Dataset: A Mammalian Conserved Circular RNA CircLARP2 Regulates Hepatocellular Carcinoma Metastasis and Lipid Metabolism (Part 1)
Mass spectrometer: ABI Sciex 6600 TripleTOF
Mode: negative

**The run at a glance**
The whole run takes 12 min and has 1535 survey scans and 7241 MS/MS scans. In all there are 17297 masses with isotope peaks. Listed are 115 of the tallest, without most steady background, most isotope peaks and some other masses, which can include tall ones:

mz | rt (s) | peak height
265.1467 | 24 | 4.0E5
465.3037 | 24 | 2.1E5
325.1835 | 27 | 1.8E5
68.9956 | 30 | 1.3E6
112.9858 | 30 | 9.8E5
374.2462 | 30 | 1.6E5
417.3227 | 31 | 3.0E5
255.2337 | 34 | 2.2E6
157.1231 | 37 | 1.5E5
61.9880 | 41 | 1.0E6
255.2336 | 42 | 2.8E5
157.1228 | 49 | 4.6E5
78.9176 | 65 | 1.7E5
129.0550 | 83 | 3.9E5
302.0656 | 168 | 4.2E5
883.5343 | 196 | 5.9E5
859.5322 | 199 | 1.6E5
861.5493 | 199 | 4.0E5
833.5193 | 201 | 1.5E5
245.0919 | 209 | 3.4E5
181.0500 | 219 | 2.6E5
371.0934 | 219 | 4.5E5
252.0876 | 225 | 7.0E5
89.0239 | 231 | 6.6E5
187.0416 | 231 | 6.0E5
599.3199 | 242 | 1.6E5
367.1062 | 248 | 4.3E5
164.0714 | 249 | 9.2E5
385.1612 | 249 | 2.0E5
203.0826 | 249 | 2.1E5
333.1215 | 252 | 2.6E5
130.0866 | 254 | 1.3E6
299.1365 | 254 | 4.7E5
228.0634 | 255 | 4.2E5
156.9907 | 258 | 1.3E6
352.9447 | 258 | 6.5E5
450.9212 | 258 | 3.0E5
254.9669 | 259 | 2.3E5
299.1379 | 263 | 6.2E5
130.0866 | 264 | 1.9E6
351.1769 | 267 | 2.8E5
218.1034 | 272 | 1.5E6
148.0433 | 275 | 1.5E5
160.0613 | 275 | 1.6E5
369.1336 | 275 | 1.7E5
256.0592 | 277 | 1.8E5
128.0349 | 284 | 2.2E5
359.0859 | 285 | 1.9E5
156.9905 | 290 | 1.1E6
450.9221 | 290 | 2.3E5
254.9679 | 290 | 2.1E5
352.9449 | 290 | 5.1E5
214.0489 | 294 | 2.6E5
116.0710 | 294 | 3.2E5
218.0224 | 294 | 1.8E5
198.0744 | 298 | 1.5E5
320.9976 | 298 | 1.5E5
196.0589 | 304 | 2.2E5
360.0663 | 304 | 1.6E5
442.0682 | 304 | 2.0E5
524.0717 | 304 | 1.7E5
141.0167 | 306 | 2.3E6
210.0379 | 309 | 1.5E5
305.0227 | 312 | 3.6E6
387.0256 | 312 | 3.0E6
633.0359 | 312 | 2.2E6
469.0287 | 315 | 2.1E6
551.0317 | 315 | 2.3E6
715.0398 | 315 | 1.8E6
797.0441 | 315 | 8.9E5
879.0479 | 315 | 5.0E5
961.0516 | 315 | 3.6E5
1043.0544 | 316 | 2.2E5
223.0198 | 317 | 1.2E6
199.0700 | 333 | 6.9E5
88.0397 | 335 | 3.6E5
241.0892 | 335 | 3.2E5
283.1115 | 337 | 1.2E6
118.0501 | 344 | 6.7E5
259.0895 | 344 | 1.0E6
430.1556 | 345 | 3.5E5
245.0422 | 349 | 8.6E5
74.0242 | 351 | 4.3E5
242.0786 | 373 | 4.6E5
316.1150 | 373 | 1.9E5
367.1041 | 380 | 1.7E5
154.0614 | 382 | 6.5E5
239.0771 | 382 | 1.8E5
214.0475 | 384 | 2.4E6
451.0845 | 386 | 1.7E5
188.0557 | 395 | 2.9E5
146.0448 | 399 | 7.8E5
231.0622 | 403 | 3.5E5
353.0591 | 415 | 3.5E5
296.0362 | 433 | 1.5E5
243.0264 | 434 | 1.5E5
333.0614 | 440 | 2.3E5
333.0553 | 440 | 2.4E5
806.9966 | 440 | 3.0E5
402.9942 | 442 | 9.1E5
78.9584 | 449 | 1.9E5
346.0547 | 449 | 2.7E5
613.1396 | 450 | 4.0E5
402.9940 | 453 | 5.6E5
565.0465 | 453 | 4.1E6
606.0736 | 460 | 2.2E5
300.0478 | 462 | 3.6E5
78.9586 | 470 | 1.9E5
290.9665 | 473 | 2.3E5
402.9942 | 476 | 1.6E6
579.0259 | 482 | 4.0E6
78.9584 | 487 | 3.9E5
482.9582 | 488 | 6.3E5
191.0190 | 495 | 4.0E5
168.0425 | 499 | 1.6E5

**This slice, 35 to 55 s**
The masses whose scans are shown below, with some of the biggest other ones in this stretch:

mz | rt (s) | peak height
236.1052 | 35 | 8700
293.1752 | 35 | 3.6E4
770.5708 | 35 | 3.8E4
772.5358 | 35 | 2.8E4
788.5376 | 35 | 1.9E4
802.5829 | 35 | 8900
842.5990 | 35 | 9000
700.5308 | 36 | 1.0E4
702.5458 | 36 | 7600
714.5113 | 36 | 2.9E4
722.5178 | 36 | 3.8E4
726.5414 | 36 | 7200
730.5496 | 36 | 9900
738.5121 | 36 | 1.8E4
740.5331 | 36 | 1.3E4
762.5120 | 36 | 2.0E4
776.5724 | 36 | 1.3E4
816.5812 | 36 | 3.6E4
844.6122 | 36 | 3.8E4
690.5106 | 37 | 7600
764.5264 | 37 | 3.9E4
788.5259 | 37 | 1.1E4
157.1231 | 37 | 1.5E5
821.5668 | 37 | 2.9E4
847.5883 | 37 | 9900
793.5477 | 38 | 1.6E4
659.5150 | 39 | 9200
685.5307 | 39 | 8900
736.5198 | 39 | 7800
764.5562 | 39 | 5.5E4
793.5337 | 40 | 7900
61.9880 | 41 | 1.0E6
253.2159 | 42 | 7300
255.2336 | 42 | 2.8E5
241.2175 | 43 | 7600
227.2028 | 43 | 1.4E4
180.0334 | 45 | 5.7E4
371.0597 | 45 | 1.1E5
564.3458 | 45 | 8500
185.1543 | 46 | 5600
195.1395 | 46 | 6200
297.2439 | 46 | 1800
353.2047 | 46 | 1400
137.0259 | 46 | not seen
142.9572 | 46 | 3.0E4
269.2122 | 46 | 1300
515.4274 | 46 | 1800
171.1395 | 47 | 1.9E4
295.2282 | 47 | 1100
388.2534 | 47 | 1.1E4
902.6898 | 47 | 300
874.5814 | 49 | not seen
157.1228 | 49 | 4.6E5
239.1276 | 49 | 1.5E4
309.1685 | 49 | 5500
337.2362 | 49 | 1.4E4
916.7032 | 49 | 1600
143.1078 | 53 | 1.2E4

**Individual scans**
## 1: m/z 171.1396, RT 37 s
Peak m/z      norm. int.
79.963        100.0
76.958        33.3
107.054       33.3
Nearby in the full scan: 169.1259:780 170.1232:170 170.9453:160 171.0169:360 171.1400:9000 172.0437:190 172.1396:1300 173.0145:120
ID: Best ion formula, uncertain: C10H19O2-. A better scan would help confirm this. Some main peaks are unassigned, so the spectrum may be mixed.

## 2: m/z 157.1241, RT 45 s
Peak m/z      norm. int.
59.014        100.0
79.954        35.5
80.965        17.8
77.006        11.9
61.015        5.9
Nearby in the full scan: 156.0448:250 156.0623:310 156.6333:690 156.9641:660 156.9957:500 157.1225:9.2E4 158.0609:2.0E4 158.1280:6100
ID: C9H17O2-; most likely C9H18O2 as [M-H]-. No structure assigned. Estimated probability 0.99.
Ranked candidates for C9H18O2 [M-H]-:
- 3,5,5-trimethyl-hexanoic acid, CC(CC(=O)O)CC(C)(C)C: 17%
- other: 83%
Peak formulas, by exact mass:
- 59.014: C2H3O2-

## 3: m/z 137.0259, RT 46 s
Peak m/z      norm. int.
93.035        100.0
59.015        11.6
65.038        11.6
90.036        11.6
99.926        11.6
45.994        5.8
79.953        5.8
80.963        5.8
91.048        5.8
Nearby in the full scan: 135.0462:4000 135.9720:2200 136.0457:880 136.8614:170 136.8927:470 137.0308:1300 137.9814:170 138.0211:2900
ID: Small ions: 59.015 C2H3O2-.

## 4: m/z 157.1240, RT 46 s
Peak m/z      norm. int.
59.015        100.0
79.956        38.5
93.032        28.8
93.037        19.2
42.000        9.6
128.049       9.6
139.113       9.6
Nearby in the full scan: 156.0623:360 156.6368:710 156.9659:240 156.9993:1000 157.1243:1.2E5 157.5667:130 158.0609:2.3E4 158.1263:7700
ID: C9H17O2-; most likely C9H18O2 as [M-H]-. No structure assigned. A better scan would help confirm this. Estimated probability 0.73.
Peak formulas, by exact mass:
- 59.015: C2H3O2-
- 139.113: C9H15O-

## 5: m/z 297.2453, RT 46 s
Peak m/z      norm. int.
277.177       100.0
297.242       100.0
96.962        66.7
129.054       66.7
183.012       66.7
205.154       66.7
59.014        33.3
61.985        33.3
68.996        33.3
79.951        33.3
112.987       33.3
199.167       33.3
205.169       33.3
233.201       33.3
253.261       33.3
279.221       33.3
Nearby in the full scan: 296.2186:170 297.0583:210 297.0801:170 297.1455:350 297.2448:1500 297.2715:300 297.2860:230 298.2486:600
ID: Best ion formula, uncertain: C18H33O3-. A better scan would help confirm this. Some main peaks are unassigned, so the spectrum may be mixed. The spectrum may be mixed.

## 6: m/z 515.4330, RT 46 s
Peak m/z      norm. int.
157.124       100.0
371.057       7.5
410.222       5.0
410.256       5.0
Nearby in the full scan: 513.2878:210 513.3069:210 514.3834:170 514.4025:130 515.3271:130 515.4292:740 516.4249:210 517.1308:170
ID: Best ion formula, uncertain: C30H59O6-. A better scan would help confirm this. Estimated probability 0.79.
Peak formulas, by exact mass:
- 157.124: C9H17O2-

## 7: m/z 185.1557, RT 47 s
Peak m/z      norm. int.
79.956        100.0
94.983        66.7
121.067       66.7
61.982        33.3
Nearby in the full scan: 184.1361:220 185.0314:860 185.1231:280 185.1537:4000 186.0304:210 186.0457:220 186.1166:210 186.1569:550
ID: Composition C11H21O2-; not identified further. A better scan would help confirm this. Some main peaks are unassigned, so the spectrum may be mixed.

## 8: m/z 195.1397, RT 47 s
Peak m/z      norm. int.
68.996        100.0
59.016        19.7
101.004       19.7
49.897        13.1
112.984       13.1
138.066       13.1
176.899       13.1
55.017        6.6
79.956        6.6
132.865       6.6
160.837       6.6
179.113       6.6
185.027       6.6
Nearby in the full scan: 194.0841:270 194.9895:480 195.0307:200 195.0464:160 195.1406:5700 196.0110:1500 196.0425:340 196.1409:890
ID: C12H19O2-; most likely C12H20O2 as [M-H]-. No structure assigned. Some main peaks are unassigned, so the spectrum may be mixed.

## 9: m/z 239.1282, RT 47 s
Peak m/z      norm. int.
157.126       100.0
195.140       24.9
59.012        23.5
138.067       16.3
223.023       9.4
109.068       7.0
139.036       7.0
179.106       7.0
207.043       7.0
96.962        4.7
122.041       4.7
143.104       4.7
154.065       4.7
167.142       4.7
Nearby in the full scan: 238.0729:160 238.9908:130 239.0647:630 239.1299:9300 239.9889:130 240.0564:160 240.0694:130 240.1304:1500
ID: Elutes with scan 2, and together they fit one molecule, C9H18O2, as [M-H]- there and [M-H+CH3COONa]- here. From this scan alone: Best ion formula, uncertain: C13H19O4-. This spectrum alone may not be enough to confirm it. Some main peaks are unassigned, so the spectrum may be mixed.

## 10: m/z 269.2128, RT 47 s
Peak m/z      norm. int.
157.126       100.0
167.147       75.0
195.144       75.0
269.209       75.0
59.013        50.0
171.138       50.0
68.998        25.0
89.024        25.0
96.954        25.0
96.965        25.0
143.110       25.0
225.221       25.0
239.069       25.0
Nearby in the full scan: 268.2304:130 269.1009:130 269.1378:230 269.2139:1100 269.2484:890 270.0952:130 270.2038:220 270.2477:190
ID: Best ion formula, uncertain: C16H29O3-. A better scan would help confirm this. The spectrum may be mixed.

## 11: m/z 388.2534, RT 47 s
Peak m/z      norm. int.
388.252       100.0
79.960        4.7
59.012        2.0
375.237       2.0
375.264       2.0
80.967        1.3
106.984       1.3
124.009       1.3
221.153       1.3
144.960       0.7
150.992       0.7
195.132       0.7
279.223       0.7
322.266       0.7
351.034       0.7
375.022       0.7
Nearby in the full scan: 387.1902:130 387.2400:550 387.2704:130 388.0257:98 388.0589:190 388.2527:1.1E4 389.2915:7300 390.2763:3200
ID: Best ion formula, uncertain: C20H38NO4S-.

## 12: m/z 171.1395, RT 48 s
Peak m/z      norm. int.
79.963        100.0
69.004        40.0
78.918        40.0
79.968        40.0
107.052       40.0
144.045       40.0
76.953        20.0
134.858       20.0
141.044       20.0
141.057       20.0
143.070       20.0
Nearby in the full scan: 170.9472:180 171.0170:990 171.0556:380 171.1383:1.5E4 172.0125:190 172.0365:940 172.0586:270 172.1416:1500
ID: Best ion formula, uncertain: C10H19O2-. Some main peaks are unassigned, so the spectrum may be mixed.

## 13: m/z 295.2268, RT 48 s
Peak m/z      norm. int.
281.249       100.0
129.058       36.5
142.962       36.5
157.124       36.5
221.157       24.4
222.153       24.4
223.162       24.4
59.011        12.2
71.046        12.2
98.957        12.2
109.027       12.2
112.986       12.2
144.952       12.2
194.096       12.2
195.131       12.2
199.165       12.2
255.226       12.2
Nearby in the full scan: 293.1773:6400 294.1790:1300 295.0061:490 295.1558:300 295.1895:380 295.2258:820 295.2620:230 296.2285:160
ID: Best ion formula, uncertain: C18H31O3-. A better scan would help confirm this. Some main peaks are unassigned, so the spectrum may be mixed. The spectrum may be mixed.

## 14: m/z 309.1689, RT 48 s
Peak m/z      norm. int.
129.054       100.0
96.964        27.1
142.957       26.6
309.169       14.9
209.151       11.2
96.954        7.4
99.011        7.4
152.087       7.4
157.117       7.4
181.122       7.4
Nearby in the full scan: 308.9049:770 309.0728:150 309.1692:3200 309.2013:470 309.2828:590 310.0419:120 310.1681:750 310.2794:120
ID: C17H25O5-; most likely C17H26O5 as [M-H]-. No structure assigned. A better scan would help confirm this. Estimated probability 0.83.
Peak formulas, by exact mass:
- 129.054: C6H9O3-
- 181.122: C11H17O2-
- 309.169: C17H25O5- precursor

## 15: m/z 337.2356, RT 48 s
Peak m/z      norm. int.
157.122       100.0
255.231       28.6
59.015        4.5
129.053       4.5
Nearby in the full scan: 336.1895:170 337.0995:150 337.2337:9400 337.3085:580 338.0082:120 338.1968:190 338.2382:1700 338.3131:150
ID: Comes out with scan 2, and the two masses fit one molecule, C9H18O2, as [M-H]- there and [2M+Na-2H]- here. The ion is then C18H34NaO4-.
Peak formulas, by exact mass:
- 129.053: C4H10NaO3-
- 157.122: C9H17O2-
- 255.231: C16H31O2-

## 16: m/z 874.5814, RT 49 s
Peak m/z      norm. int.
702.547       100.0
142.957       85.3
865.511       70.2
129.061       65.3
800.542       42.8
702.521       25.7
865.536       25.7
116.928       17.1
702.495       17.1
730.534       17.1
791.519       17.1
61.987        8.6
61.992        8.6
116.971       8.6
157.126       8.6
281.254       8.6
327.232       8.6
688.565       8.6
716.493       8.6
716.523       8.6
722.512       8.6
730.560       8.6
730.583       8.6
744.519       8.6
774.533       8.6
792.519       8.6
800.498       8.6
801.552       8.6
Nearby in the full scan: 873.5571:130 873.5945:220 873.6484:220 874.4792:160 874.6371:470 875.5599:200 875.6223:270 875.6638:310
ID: A weak lead: PS 38:2, C44H82NO10P, [M+CH3COO]-.

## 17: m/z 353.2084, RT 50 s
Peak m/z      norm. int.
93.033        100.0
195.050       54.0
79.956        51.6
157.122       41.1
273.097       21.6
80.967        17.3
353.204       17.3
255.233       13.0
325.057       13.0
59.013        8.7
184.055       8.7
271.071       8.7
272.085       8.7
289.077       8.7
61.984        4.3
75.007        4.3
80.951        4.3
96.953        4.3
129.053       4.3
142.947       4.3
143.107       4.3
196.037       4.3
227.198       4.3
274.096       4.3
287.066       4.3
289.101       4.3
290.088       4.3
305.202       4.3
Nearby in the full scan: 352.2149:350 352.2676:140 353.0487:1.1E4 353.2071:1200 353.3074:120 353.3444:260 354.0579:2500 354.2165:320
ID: Small ions: 59.013 C2H3O2-. The spectrum may be mixed.

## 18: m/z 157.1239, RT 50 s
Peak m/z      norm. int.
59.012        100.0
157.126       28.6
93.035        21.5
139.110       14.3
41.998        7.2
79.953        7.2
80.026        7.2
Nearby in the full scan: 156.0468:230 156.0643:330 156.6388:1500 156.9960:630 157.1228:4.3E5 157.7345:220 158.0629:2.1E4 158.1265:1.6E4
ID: Composition C9H17O2-; not identified further. A better scan would help confirm this. Some main peaks are unassigned, so the spectrum may be mixed.

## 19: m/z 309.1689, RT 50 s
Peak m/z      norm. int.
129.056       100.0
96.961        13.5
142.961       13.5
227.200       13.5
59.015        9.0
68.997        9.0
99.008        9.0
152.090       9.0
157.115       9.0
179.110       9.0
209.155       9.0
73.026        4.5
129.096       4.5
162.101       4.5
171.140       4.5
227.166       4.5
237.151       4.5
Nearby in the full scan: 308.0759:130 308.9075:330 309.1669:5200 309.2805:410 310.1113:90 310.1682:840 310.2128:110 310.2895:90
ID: C17H25O5-; most likely C17H26O5 as [M-H]-. No structure assigned. A better scan would help confirm this. Estimated probability 0.89.
Peak formulas, by exact mass:
- 68.997: C3HO2-
- 99.008: C4H3O3-
- 129.056: C6H9O3-
- 209.155: C13H21O2-
- 227.166: C13H23O3-
- 237.151: C14H21O3-

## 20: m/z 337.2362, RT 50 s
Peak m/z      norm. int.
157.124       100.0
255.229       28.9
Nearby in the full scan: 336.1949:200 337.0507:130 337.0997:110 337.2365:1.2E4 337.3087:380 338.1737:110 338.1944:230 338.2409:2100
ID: Elutes with scan 2, and the two masses fit one molecule, C9H18O2, as [M-H]- there and [2M+Na-2H]- here. So this ion is probably C18H34NaO4-.
Peak formulas, by exact mass:
- 157.124: C9H17O2-

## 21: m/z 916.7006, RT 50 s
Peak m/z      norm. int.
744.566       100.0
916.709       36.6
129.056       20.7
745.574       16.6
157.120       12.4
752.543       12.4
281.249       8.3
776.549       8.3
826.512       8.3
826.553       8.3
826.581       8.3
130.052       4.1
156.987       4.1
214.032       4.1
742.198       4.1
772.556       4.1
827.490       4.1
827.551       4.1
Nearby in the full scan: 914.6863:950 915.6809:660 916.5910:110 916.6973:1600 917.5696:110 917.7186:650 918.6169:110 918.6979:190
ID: Best ion formula, uncertain: C51H99NO10P-.

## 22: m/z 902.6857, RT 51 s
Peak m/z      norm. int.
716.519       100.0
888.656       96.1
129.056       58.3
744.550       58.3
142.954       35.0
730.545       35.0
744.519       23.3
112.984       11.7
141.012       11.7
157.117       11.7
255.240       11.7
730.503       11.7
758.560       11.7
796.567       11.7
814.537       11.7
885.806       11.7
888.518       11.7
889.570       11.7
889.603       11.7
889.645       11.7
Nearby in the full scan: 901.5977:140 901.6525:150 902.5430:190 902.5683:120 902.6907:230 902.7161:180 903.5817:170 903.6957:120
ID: A weak lead: PC 40:1, C48H94NO8P, [M+CH3COO]-. Estimated probability 0.51. The spectrum may be mixed.
Peak formulas, by exact mass:
- 129.056: C6H9O3-
- 142.954: C4O4P-
- 716.519: C39H75NO8P-
- 730.503: C39H73NO9P-
- 744.519: C40H75NO9P-
- 744.550: C41H79NO8P-

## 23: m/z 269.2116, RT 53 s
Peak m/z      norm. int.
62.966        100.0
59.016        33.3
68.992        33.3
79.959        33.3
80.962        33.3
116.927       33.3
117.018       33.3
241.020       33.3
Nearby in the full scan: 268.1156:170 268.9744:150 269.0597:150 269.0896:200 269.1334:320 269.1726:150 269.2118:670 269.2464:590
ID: Best ion formula, uncertain: C16H29O3-. A better scan would help confirm this. Some main peaks are unassigned, so the spectrum may be mixed. The spectrum may be mixed.

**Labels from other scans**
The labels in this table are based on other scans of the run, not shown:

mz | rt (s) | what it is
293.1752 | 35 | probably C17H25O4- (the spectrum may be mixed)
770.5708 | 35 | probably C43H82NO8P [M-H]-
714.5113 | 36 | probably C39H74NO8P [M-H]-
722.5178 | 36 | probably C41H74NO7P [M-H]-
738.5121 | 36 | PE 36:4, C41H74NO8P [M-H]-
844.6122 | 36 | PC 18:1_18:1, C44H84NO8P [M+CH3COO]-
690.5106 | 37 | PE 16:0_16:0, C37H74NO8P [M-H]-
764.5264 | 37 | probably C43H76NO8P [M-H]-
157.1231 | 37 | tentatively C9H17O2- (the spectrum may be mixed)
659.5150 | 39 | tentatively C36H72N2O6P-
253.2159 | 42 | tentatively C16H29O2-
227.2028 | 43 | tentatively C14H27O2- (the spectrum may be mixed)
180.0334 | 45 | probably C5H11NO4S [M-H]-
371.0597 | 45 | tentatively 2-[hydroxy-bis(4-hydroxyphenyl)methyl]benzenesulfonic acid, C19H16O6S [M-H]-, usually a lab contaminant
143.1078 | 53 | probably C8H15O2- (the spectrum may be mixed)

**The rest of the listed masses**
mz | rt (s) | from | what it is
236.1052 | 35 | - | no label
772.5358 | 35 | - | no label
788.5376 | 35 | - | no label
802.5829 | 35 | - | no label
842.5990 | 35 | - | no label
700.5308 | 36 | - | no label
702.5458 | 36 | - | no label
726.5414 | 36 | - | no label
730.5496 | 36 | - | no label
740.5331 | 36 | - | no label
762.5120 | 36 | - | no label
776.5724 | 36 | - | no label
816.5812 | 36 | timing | probably [M+HCOO]- of the molecule that gives 770.5708 (C43H82NO8P)
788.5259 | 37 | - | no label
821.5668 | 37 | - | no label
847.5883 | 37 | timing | probably [M+NO3]- of the molecule that gives 844.6122 (PC 18:1_18:1)
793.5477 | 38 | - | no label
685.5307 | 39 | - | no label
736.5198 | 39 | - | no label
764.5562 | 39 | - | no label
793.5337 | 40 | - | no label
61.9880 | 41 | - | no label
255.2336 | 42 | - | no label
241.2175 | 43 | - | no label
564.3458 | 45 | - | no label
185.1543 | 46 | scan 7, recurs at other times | probably C11H21O2- (the spectrum may be mixed) (perhaps background, or a peak's tail)
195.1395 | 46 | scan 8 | probably C12H20O2 [M-H]- (the spectrum may be mixed)
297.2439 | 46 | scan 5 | tentatively C18H33O3- (the spectrum may be mixed)
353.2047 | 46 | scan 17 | no label
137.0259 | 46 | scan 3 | no label
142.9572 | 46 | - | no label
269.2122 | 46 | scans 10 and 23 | tentatively C16H29O3- (the spectrum may be mixed)
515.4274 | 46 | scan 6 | tentatively C30H59O6-
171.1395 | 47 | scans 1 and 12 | tentatively C10H19O2- (the spectrum may be mixed)
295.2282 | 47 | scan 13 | tentatively C18H31O3- (the spectrum may be mixed)
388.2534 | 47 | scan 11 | tentatively C20H38NO4S-
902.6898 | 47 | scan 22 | tentatively PC 40:1, C48H94NO8P [M+CH3COO]- (the spectrum may be mixed)
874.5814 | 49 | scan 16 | tentatively PS 38:2, C44H82NO10P [M+CH3COO]- (not in the survey scan, so doubtful)
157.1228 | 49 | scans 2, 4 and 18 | probably C9H18O2 [M-H]-
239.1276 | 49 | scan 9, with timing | tentatively C13H19O4- (the spectrum may be mixed), though it may just be [M-H+CH3COONa]- of the molecule that gives 157.1228 (C9H18O2)
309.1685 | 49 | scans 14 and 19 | probably C17H26O5 [M-H]-
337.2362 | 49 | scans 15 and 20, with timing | probably [2M+Na-2H]- of the molecule that gives 157.1228 (C9H18O2)
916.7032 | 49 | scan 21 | tentatively C51H99NO10P-

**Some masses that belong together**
- At 35 s, 2 masses probably come from one molecule, C43H82NO8P: 770.5708 [M-H]- and 816.5812 [M+HCOO]-.
- At 36 s, 2 masses probably come from one molecule, PC 18:1_18:1 (C44H84NO8P): 844.6122 [M+CH3COO]- and 847.5883 [M+NO3]-.
- At 49 s, 2 masses probably come from one molecule, C9H18O2: 157.1228 [M-H]- and 337.2362 [2M+Na-2H]-.